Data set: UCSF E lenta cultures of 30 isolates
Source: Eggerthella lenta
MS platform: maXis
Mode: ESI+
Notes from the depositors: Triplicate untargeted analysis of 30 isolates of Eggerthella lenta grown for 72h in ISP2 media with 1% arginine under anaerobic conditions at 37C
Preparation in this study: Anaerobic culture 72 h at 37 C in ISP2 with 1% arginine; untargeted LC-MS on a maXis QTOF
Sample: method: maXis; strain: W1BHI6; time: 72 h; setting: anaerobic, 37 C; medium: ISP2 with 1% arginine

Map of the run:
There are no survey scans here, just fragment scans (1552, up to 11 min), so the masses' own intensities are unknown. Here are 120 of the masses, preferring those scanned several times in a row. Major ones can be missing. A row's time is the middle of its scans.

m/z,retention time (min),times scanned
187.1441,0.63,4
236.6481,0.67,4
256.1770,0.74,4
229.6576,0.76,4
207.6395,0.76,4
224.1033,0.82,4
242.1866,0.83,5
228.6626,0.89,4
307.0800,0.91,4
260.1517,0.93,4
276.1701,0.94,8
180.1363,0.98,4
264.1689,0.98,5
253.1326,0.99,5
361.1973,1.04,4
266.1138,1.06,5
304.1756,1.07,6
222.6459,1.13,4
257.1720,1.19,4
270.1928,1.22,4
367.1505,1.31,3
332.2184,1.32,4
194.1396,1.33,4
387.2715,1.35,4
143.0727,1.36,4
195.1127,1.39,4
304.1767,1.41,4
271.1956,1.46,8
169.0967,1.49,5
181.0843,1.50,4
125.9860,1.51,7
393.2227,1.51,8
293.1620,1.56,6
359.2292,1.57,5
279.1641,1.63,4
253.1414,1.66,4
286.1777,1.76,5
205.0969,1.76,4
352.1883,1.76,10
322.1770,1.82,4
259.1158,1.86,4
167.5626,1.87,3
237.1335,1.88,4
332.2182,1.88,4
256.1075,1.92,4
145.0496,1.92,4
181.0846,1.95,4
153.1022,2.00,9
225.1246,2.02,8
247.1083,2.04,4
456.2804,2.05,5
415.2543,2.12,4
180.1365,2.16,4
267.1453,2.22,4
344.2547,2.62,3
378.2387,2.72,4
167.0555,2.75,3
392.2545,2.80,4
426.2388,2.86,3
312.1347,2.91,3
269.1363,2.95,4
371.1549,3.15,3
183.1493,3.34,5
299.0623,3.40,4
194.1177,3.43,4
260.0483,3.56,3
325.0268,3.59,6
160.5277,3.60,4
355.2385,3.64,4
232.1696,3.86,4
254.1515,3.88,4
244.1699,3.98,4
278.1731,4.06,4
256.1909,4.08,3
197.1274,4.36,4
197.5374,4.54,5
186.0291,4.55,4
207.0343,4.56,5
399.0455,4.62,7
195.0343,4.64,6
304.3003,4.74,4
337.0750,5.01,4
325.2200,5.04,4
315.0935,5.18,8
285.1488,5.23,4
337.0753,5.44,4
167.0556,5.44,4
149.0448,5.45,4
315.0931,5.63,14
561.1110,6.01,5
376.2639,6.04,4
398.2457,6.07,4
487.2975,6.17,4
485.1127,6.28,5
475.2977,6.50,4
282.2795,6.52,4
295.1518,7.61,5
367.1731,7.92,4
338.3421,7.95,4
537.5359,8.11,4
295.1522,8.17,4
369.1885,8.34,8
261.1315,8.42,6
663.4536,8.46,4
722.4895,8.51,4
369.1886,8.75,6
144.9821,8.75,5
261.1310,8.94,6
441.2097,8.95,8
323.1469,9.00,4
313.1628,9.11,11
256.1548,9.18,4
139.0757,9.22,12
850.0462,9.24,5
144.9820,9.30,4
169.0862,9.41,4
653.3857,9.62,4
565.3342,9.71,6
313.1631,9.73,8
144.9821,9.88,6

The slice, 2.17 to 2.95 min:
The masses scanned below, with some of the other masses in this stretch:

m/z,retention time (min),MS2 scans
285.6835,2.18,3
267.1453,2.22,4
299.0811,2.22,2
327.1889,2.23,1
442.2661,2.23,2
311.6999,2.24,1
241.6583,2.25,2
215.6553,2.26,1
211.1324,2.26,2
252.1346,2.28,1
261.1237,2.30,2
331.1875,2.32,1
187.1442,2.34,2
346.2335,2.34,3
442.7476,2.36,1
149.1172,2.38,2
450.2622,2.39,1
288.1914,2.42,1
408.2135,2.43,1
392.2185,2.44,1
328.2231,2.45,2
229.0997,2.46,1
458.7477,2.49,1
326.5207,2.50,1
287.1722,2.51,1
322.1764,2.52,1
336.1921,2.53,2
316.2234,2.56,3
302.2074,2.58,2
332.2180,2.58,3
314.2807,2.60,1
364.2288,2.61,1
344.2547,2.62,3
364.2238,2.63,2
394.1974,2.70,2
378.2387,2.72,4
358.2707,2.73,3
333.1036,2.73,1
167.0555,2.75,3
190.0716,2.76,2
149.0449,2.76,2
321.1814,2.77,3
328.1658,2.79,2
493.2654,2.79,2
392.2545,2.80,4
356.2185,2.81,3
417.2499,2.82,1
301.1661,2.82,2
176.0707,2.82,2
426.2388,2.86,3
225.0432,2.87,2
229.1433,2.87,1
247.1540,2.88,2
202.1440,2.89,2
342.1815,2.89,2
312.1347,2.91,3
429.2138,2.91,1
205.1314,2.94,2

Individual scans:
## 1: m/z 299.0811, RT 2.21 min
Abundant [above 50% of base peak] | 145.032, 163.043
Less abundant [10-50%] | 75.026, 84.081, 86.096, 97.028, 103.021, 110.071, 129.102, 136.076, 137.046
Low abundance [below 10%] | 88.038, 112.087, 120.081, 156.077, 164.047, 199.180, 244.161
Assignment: Likely 5'-Methylthioinosine, CSCC1OC(n2cnc3c(=O)[nH]cnc32)C(O)C1O (C11H14N4O4S, [M+H]+). Estimated probability 0.75.
Fragment ions: 75.026: C3H7S+ | 84.081: C5H10N+ | 86.096: C5H12N+ | 97.028: C3H3N3O+• | 103.021: C4H7OS+ (C7H8N4O3 lost) | 110.071: C5H8N3+ (C6H7NO4S lost) | 112.087: C5H10N3+ (C6H5NO4S lost) | 120.081: C8H10N+ (C3H5N3O4S lost) | 136.076: C8H10NO+ (C3H5N3O3S lost) | 137.046: C5H5N4O+ (piece *n1cnc2c(=O)[nH]cnc21) | 145.032: C6H9O2S+ (C5H6N4O2 lost) | 156.077: C6H10N3O2+ (C5H5NO2S lost) | 163.043: C6H11O3S+ (piece *C1OC(CSC)C(O)C1O)
Possible structures for C11H14N4O4S [M+H]+ (probability): 5'-Methylthioinosine, CSCC1OC(n2cnc3c(=O)[nH]cnc32)C(O)C1O (75%) | other (25%)

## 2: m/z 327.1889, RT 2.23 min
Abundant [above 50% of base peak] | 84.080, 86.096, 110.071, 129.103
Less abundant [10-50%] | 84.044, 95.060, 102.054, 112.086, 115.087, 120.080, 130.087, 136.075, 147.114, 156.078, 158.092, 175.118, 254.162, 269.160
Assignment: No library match. No formula scored well. Small ions: 129.103 C6H13N2O+, 120.080 C8H10N+, 115.087 C5H11N2O+, 112.086 C5H10N3+, 110.071 C5H8N3+, 102.054 C4H8NO2+, 95.060 C5H7N2+, 86.096 C5H12N+, 84.080 C5H10N+, 84.044 C4H6NO+. Often a marker: 120.080 (phenylalanine immonium), 110.071 (histidine immonium), 86.096 (leucine or isoleucine immonium); isomers are possible.

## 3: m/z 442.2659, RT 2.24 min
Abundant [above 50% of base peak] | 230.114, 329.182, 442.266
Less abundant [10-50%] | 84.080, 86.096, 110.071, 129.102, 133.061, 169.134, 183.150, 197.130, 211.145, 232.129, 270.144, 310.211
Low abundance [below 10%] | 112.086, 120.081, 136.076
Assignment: Likely formula C20H35N5O6 ([M+H]+, ion C20H36N5O6+). Estimated probability 0.79.
Fragment ions: 86.096: C5H12N+ | 110.071: C5H8N3+ | 120.081: C8H10N+ | 129.102: C6H13N2O+ | 133.061: C4H9N2O3+ | 136.076: C8H10NO+ | 169.134: C9H17N2O+ | 183.150: C10H19N2O+ | 197.130: C10H17N2O2+ | 211.145: C11H19N2O2+ | 230.114: C9H16N3O4+ | 232.129: C9H18N3O4+ | 270.144: C12H20N3O4+ (C8H16N2O2 lost) | 329.182: C14H25N4O5+ (C6H11NO lost) | 442.266: C20H36N5O6+ (precursor)

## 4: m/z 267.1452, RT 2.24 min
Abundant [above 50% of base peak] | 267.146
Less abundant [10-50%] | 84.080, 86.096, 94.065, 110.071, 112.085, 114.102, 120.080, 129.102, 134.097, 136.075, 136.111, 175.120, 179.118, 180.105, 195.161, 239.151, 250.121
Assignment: Best ion formula, uncertain: C12H19N4O3+. Estimated probability 0.76.
Fragment ions: 86.096: C5H12N+ (C7H7N3O3 lost) | 94.065: C6H8N+ (C6H11N3O3 lost) | 110.071: C5H8N3+ (C7H11NO3 lost) | 114.102: C5H12N3+ (C7H7NO3 lost) | 129.102: C6H13N2O+ (C6H6N2O2 lost) | 134.097: C9H12N+ (C3H7N3O3 lost) | 136.075: C8H10NO+ (C4H9N3O2 lost) | 136.111: C9H14N+ (C3H5N3O3 lost) | 175.120: C6H15N4O2+ (C6H4O lost) | 179.118: C10H15N2O+ (C2H4N2O2 lost) | 195.161: C10H19N4+ (C2O3 lost) | 239.151: C11H19N4O2+ (CO lost) | 250.121: C12H16N3O3+ (NH3 lost) | 267.146: C12H19N4O3+ (precursor)

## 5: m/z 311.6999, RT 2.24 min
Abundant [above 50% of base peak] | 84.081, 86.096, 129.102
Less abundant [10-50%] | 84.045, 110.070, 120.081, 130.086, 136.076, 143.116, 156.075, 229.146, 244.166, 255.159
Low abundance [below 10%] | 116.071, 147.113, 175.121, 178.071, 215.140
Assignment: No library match. No formula scored well. Small ions: 86.096 C5H12N+, 84.081 C5H10N+, 84.045 C4H6NO+. Often a marker: 86.096 (leucine or isoleucine immonium), 84.081 (lysine or pipecolate immonium), 84.045 (glutamate or glutamine fragment); isomers are possible.

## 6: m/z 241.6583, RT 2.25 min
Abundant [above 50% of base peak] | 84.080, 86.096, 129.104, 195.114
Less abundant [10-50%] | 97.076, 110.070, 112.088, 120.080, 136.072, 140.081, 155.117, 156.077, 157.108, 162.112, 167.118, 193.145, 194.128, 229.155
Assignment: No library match. No formula scored well.

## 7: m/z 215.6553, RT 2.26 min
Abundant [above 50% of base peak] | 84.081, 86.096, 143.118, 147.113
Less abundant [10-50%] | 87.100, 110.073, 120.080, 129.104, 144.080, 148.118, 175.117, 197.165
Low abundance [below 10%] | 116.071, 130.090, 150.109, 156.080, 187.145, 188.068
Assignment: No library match. No formula scored well.

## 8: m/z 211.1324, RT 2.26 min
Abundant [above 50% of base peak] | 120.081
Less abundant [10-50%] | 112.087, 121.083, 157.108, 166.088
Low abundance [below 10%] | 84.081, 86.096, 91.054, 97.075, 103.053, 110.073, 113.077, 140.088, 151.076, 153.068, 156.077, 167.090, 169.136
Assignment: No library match. No formula scored well. Small ions: 86.096 C5H12N+.

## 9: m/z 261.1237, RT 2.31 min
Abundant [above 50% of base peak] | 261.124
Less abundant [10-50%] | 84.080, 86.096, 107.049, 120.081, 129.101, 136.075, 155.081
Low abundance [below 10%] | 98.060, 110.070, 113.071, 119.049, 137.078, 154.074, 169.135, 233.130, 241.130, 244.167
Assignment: [M+H]+ of C14H16N2O3; a weak lead is cyclo(tyrosyl-prolyl), O=C1NC(Cc2ccc(O)cc2)C(=O)N2CCCC12 or something close to it. Estimated probability 0.67.
Fragment ions: 84.080: C5H10N+ (C9H7NO3 lost) | 86.096: C5H12N+ (C9H5NO3 lost) | 98.060: C5H8NO+ (C9H9NO2 lost) | 107.049: C7H7O+ (C7H10N2O2 lost) | 113.071: C5H9N2O+ (C9H8O2 lost) | 119.049: C8H7O+ (C6H10N2O2 lost) | 120.081: C8H10N+ (C6H7NO3 lost) | 136.075: C8H10NO+ (C6H7NO2 lost) | 154.074: C7H10N2O2+• | 155.081: C7H11N2O2+ (C7H6O lost) | 233.130: C13H17N2O2+ (CO lost) | 261.124: C14H17N2O3+ (precursor)

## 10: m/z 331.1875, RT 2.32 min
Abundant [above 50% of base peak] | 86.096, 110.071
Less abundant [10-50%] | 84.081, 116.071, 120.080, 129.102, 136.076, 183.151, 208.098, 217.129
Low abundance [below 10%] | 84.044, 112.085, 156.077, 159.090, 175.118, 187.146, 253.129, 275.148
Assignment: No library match. No formula scored well. Small ions: 120.080 C8H10N+, 116.071 C5H10NO2+, 110.071 C5H8N3+, 86.096 C5H12N+, 84.081 C5H10N+, 84.044 C4H6NO+. Often a marker: 120.080 (phenylalanine immonium), 110.071 (histidine immonium), 86.096 (leucine or isoleucine immonium); isomers are possible.

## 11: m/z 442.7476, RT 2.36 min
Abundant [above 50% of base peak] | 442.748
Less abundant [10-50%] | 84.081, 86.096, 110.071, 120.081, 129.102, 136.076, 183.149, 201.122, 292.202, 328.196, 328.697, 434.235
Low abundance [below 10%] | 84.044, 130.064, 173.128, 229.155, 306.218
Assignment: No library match. No formula scored well. Small ions: 120.081 C8H10N+, 110.071 C5H8N3+, 86.096 C5H12N+, 84.081 C5H10N+, 84.044 C4H6NO+. Often a marker: 120.081 (phenylalanine immonium), 110.071 (histidine immonium), 86.096 (leucine or isoleucine immonium); isomers are possible.

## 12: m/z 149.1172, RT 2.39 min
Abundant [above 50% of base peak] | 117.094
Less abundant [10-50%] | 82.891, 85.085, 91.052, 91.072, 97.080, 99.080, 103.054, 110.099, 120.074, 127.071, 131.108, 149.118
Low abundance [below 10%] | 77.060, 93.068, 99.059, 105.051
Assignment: Best ion formula, uncertain: C7H17O3+. Much of the strong signal is not assigned to this ion.

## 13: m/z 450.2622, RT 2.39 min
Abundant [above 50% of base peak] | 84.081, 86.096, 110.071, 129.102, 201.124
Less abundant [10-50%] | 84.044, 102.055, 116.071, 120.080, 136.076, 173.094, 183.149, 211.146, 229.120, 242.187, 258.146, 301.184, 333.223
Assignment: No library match. No formula scored well. Small ions: 136.076 C8H10NO+, 120.080 C8H10N+, 116.071 C5H10NO2+, 110.071 C5H8N3+, 102.055 C4H8NO2+, 86.096 C5H12N+, 84.081 C5H10N+, 84.044 C4H6NO+. Often a marker: 136.076 (tyrosine immonium), 120.080 (phenylalanine immonium), 110.071 (histidine immonium); isomers are possible.

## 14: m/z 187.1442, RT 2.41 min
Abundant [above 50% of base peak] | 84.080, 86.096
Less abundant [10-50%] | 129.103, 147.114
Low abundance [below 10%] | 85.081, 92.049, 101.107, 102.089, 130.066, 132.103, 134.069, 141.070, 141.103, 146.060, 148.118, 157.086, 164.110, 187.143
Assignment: Likely formula C9H18N2O2 ([M+H]+, ion C9H19N2O2+). Estimated probability 0.80.
Fragment ions: 84.080: C5H10N+ (C4H9NO2 lost) | 86.096: C5H12N+ (C4H7NO2 lost) | 101.107: C5H13N2+ (C4H6O2 lost) | 129.103: C6H13N2O+ (C3H6O lost) | 132.103: C6H14NO2+ (C3H5N lost) | 187.143: C9H19N2O2+ (precursor)

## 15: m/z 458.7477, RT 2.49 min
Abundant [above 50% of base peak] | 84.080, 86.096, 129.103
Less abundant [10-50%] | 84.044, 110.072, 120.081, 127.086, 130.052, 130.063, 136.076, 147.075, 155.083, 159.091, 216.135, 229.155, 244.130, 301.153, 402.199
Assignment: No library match. No formula scored well. Small ions: 120.081 C8H10N+, 86.096 C5H12N+, 84.080 C5H10N+, 84.044 C4H6NO+. Often a marker: 120.081 (phenylalanine immonium), 86.096 (leucine or isoleucine immonium), 84.080 (lysine or pipecolate immonium); isomers are possible.

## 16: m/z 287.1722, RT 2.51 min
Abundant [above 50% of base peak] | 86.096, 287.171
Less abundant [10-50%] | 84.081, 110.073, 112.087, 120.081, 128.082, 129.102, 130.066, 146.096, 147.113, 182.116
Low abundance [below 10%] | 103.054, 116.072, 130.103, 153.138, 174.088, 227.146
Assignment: Likely formula C12H22N4O4 ([M+H]+, ion C12H23N4O4+). Estimated probability 0.89. Likely class: Carboxylic acids and derivatives. This scan alone may not settle the call.
Fragment ions: 84.081: C5H10N+ | 86.096: C5H12N+ | 103.054: C8H7+ | 112.087: C5H10N3+ (C7H13NO4 lost) | 116.072: C5H10NO2+ (C7H13N3O2 lost) | 120.081: C8H10N+ (C4H13N3O4 lost) | 128.082: C5H10N3O+ (C7H13NO3 lost) | 129.102: C6H13N2O+ (C6H10N2O3 lost) | 130.066: C9H8N+ | 146.096: C10H12N+ | 147.113: C6H15N2O2+ (C6H8N2O2 lost) | 153.138: C9H17N2+ (C3H6N2O4 lost) | 174.088: C6H12N3O3+ (C6H11NO lost) | 182.116: C8H14N4O+• | 287.171: C12H23N4O4+ (precursor)

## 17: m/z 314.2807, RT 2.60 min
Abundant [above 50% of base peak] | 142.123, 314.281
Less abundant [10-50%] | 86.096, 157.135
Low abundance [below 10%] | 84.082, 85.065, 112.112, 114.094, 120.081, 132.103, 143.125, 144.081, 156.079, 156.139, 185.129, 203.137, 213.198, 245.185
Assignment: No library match. Ranked ion formulas (unconfirmed): C17H36N3O2+, score 0.28. Small ions: 156.139 C9H18NO+, 86.096 C5H12N+, 84.082 C5H10N+. Often a marker: 86.096 (leucine or isoleucine immonium); isomers are possible.

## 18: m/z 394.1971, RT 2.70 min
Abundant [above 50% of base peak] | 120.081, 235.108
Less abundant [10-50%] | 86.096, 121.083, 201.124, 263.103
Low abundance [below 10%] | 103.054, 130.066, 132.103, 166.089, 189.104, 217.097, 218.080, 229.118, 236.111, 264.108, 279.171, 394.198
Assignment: Likely formula C19H27N3O6 ([M+H]+, ion C19H28N3O6+). Estimated probability 0.97.
Fragment ions: 86.096: C5H12N+ | 120.081: C8H10N+ | 132.103: C6H14NO2+ | 201.124: C9H17N2O3+ (C10H11NO3 lost) | 235.108: C12H15N2O3+ (C7H13NO3 lost) | 263.103: C13H15N2O4+ (C6H13NO2 lost) | 279.171: C15H23N2O3+ (C4H5NO3 lost) | 394.198: C19H28N3O6+ (precursor)
Possible structures for C19H27N3O6 [M+H]+ (probability): Asp-Phe-Leu, CC(C)CC(NC(=O)C(Cc1ccccc1)NC(=O)C(N)CC(=O)O)C(=O)O (11%) | Asp-Phe-Ile, CCC(C)C(NC(=O)C(Cc1ccccc1)NC(=O)C(N)CC(=O)O)C(=O)O (8%) | other (81%)

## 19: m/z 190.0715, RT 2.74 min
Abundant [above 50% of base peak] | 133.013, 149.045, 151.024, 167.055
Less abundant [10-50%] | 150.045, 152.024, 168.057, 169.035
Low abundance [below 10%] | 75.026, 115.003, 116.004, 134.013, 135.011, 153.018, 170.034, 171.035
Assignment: Likely siloxane background ion. Estimated probability 0.95.

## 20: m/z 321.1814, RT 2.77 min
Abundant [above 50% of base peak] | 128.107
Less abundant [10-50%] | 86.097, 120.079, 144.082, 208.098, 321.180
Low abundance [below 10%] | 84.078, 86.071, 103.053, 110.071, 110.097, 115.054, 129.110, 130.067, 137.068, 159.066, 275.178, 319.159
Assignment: Likely formula C17H24N2O4 ([M+H]+, ion C17H25N2O4+). Estimated probability 0.89.
Fragment ions: 86.097: C5H12N+ | 115.054: C9H7+ | 128.107: C7H14NO+ (C10H11NO3 lost) | 144.082: C10H10N+ (C7H15NO4 lost) | 208.098: C11H14NO3+ (C6H11NO lost) | 321.180: C17H25N2O4+ (precursor)
Possible structures for C17H24N2O4 [M+H]+ (probability): CC(=O)NC(CC(C)C)C(=O)NC(Cc1ccccc1)C(=O)O (14%) | other (86%)

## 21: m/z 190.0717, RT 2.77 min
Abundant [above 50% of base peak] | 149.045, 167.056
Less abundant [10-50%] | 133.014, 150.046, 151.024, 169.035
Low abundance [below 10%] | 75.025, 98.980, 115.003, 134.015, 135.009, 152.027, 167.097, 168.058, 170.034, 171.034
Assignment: Likely siloxane background ion. Estimated probability 0.95.

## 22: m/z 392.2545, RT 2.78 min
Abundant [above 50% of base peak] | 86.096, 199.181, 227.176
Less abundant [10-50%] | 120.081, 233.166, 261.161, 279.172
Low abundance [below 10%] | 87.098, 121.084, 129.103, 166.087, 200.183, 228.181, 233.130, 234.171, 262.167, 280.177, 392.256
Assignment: Likely formula C21H33N3O4 ([M+H]+, ion C21H34N3O4+). Estimated probability 1.00.
Fragment ions: 86.096: C5H12N+ | 120.081: C8H10N+ | 166.087: C9H12NO2+ | 199.181: C11H23N2O+ (C10H11NO3 lost) | 227.176: C12H23N2O2+ (C9H11NO2 lost) | 233.166: C14H21N2O+ (C7H13NO3 lost) | 261.161: C15H21N2O2+ (C6H13NO2 lost) | 279.172: C15H23N2O3+ (C6H11NO lost) | 392.256: C21H34N3O4+ (precursor)
Possible structures for C21H33N3O4 [M+H]+ (probability): Leu-Leu-Phe, CC(C)CC(N)C(=O)NC(CC(C)C)C(=O)NC(Cc1ccccc1)C(=O)O (14%) | Ile-Leu-Phe, CCC(C)C(N)C(=O)NC(CC(C)C)C(=O)NC(Cc1ccccc1)C(=O)O (5%) | Ile-Ile-Phe, CCC(C)C(N)C(=O)NC(C(=O)NC(Cc1ccccc1)C(=O)O)C(C)CC (4%) | Leu-Ile-Phe, CCC(C)C(NC(=O)C(N)CC(C)C)C(=O)NC(Cc1ccccc1)C(=O)O (3%) | other (74%)

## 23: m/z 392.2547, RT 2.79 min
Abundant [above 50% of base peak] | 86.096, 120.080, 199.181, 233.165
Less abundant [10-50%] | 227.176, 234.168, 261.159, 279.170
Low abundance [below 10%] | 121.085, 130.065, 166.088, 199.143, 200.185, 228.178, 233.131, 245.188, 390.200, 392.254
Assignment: Likely formula C21H33N3O4 ([M+H]+, ion C21H34N3O4+). Estimated probability 0.99. Likely class: Polypeptides.
Fragment ions: 86.096: C5H12N+ | 120.080: C8H10N+ | 130.065: C9H8N+ | 166.088: C9H12NO2+ | 199.181: C11H23N2O+ (C10H11NO3 lost) | 227.176: C12H23N2O2+ (C9H11NO2 lost) | 233.165: C14H21N2O+ (C7H13NO3 lost) | 261.159: C15H21N2O2+ (C6H13NO2 lost) | 279.170: C15H23N2O3+ (C6H11NO lost) | 392.254: C21H34N3O4+ (precursor)
Possible structures for C21H33N3O4 [M+H]+ (probability): Leu-Leu-Phe, CC(C)CC(N)C(=O)NC(CC(C)C)C(=O)NC(Cc1ccccc1)C(=O)O (14%) | Ile-Leu-Phe, CCC(C)C(N)C(=O)NC(CC(C)C)C(=O)NC(Cc1ccccc1)C(=O)O (5%) | Ile-Ile-Phe, CCC(C)C(N)C(=O)NC(C(=O)NC(Cc1ccccc1)C(=O)O)C(C)CC (4%) | Leu-Ile-Phe, CCC(C)C(NC(=O)C(N)CC(C)C)C(=O)NC(Cc1ccccc1)C(=O)O (3%) | other (74%)

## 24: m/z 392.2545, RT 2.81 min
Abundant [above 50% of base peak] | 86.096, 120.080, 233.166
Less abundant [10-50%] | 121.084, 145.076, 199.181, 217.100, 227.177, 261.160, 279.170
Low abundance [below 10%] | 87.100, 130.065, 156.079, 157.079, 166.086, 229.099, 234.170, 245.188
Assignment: Likely formula C21H33N3O4 ([M+H]+, ion C21H34N3O4+). Estimated probability 0.97. Likely class: Polypeptides.
Fragment ions: 86.096: C5H12N+ | 120.080: C8H10N+ | 130.065: C9H8N+ | 145.076: C9H9N2+ | 166.086: C9H12NO2+ | 199.181: C11H23N2O+ (C10H11NO3 lost) | 227.177: C12H23N2O2+ (C9H11NO2 lost) | 233.166: C14H21N2O+ (C7H13NO3 lost) | 261.160: C15H21N2O2+ (C6H13NO2 lost) | 279.170: C15H23N2O3+ (C6H11NO lost)
Possible structures for C21H33N3O4 [M+H]+ (probability): Leu-Leu-Phe, CC(C)CC(N)C(=O)NC(CC(C)C)C(=O)NC(Cc1ccccc1)C(=O)O (14%) | Ile-Leu-Phe, CCC(C)C(N)C(=O)NC(CC(C)C)C(=O)NC(Cc1ccccc1)C(=O)O (5%) | Ile-Ile-Phe, CCC(C)C(N)C(=O)NC(C(=O)NC(Cc1ccccc1)C(=O)O)C(C)CC (4%) | Leu-Ile-Phe, CCC(C)C(NC(=O)C(N)CC(C)C)C(=O)NC(Cc1ccccc1)C(=O)O (3%) | other (74%)

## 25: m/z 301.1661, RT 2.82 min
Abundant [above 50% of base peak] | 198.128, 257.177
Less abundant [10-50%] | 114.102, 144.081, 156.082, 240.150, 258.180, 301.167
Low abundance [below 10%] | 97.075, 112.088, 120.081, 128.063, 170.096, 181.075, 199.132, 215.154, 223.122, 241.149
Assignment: Best ion formula, uncertain: C16H21N4O2+. Estimated probability 0.58.
Fragment ions: 97.075: C5H9N2+ | 112.088: C5H10N3+ (C11H11NO2 lost) | 114.102: C5H12N3+ (C11H9NO2 lost) | 144.081: C10H10N+ (C6H11N3O2 lost) | 156.082: C11H10N+ (C5H11N3O2 lost) | 198.128: C14H16N+ (C2H5N3O2 lost) | 215.154: C14H19N2+ (C2H2N2O2 lost) | 223.122: C15H15N2+ (CH6N2O2 lost) | 240.150: C15H18N3+ (CH3NO2 lost) | 257.177: C15H21N4+ (CO2 lost) | 301.167: C16H21N4O2+ (precursor)

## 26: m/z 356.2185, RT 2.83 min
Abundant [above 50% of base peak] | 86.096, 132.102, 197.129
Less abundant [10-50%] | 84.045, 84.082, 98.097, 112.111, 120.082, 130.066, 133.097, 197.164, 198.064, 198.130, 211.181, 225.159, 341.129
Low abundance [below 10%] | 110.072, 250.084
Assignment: Likely formula C17H29N3O5 ([M+H]+, ion C17H30N3O5+). Estimated probability 0.82.
Fragment ions: 84.045: C4H6NO+ | 84.082: C5H10N+ | 86.096: C5H12N+ | 98.097: C6H12N+ | 110.072: C5H8N3+ | 120.082: C8H10N+ | 130.066: C9H8N+ | 132.102: C6H14NO2+ | 133.097: C5H13N2O2+ | 197.129: C10H17N2O2+ (C7H13NO3 lost) | 197.164: C11H21N2O+ (C6H9NO4 lost) | 198.064: C8H10N2O4+• | 211.181: C12H23N2O+ (C5H7NO4 lost) | 225.159: C12H21N2O2+ (C5H9NO3 lost)

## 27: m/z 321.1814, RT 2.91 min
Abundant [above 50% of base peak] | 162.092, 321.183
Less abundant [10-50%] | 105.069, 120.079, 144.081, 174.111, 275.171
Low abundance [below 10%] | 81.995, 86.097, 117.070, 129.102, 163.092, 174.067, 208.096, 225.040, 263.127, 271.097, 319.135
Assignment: Likely formula C17H24N2O4 ([M+H]+, ion C17H25N2O4+). Estimated probability 0.89.
Fragment ions: 86.097: C5H12N+ | 117.070: C9H9+ | 129.102: C6H13N2O+ (C11H12O3 lost) | 144.081: C10H10N+ (C7H15NO4 lost) | 162.092: C10H12NO+ (C7H13NO3 lost) | 208.096: C11H14NO3+ (C6H11NO lost) | 263.127: C15H19O4+ (C2H6N2 lost) | 321.183: C17H25N2O4+ (precursor)
Possible structures for C17H24N2O4 [M+H]+ (probability): CC(=O)c1cccc(CC(N)C(=O)NC(CC(C)C)C(=O)O)c1 (10%) | CC(=O)NC(Cc1ccccc1)C(=O)NC(CC(C)C)C(=O)O (5%) | other (85%)

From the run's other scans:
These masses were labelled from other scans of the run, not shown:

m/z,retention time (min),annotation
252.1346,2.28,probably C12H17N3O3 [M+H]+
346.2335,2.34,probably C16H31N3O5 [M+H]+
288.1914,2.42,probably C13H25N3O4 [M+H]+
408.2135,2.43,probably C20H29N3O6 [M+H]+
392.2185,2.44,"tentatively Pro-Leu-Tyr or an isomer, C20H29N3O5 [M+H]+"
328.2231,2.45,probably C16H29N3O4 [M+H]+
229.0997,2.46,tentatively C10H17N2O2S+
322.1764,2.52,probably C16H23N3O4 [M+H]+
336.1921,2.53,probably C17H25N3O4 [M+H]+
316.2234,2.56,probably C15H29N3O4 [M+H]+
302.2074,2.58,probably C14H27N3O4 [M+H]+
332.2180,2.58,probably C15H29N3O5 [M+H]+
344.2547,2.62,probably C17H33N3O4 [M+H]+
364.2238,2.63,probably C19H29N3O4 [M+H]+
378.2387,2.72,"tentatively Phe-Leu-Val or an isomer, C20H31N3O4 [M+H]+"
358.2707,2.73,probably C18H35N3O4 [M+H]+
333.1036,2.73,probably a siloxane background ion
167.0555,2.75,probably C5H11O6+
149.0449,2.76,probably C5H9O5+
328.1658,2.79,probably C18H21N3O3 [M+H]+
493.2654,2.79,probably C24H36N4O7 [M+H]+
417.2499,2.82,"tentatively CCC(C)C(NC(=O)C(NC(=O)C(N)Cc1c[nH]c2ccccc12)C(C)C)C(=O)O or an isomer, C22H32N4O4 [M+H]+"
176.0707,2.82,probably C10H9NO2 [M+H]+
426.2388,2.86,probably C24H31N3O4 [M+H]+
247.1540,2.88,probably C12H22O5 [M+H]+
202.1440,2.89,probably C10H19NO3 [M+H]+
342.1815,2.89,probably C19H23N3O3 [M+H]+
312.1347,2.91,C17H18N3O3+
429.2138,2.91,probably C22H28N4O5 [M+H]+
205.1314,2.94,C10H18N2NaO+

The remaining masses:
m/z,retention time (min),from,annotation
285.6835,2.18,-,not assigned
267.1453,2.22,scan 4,tentatively C12H19N4O3+
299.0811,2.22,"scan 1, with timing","likely 5'-Methylthioinosine, C11H14N4O4S [M+H]+, though it may just be [M+K]+ of the molecule that gives 261.1237 (tentatively cyclo(tyrosyl-prolyl) or an isomer)"
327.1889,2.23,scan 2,not assigned
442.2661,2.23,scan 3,probably C20H35N5O6 [M+H]+
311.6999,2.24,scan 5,not assigned
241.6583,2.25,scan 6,not assigned
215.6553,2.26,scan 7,not assigned
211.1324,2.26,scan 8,not assigned
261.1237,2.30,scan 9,"tentatively cyclo(tyrosyl-prolyl) or an isomer, C14H16N2O3 [M+H]+"
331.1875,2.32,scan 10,not assigned
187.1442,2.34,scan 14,probably C9H18N2O2 [M+H]+
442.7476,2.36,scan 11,not assigned
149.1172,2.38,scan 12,tentatively C7H17O3+ (the spectrum may be mixed)
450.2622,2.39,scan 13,not assigned
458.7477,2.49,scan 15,not assigned
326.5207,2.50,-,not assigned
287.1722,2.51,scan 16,probably C12H22N4O4 [M+H]+
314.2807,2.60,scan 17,not assigned
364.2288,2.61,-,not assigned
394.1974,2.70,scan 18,probably C19H27N3O6 [M+H]+
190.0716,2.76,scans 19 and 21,probably a siloxane background ion
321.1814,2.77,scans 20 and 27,probably C17H24N2O4 [M+H]+
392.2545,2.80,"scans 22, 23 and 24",probably C21H33N3O4 [M+H]+
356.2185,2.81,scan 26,probably C17H29N3O5 [M+H]+
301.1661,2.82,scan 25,tentatively C16H21N4O2+
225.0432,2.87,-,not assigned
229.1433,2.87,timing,probably [M+H-H2O]+ of the molecule that gives 247.1540 (C12H22O5)

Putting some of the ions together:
- At 2.88 min, 2 masses probably come from one molecule, C12H22O5: 247.1540 [M+H]+ and 229.1433 [M+H-H2O]+.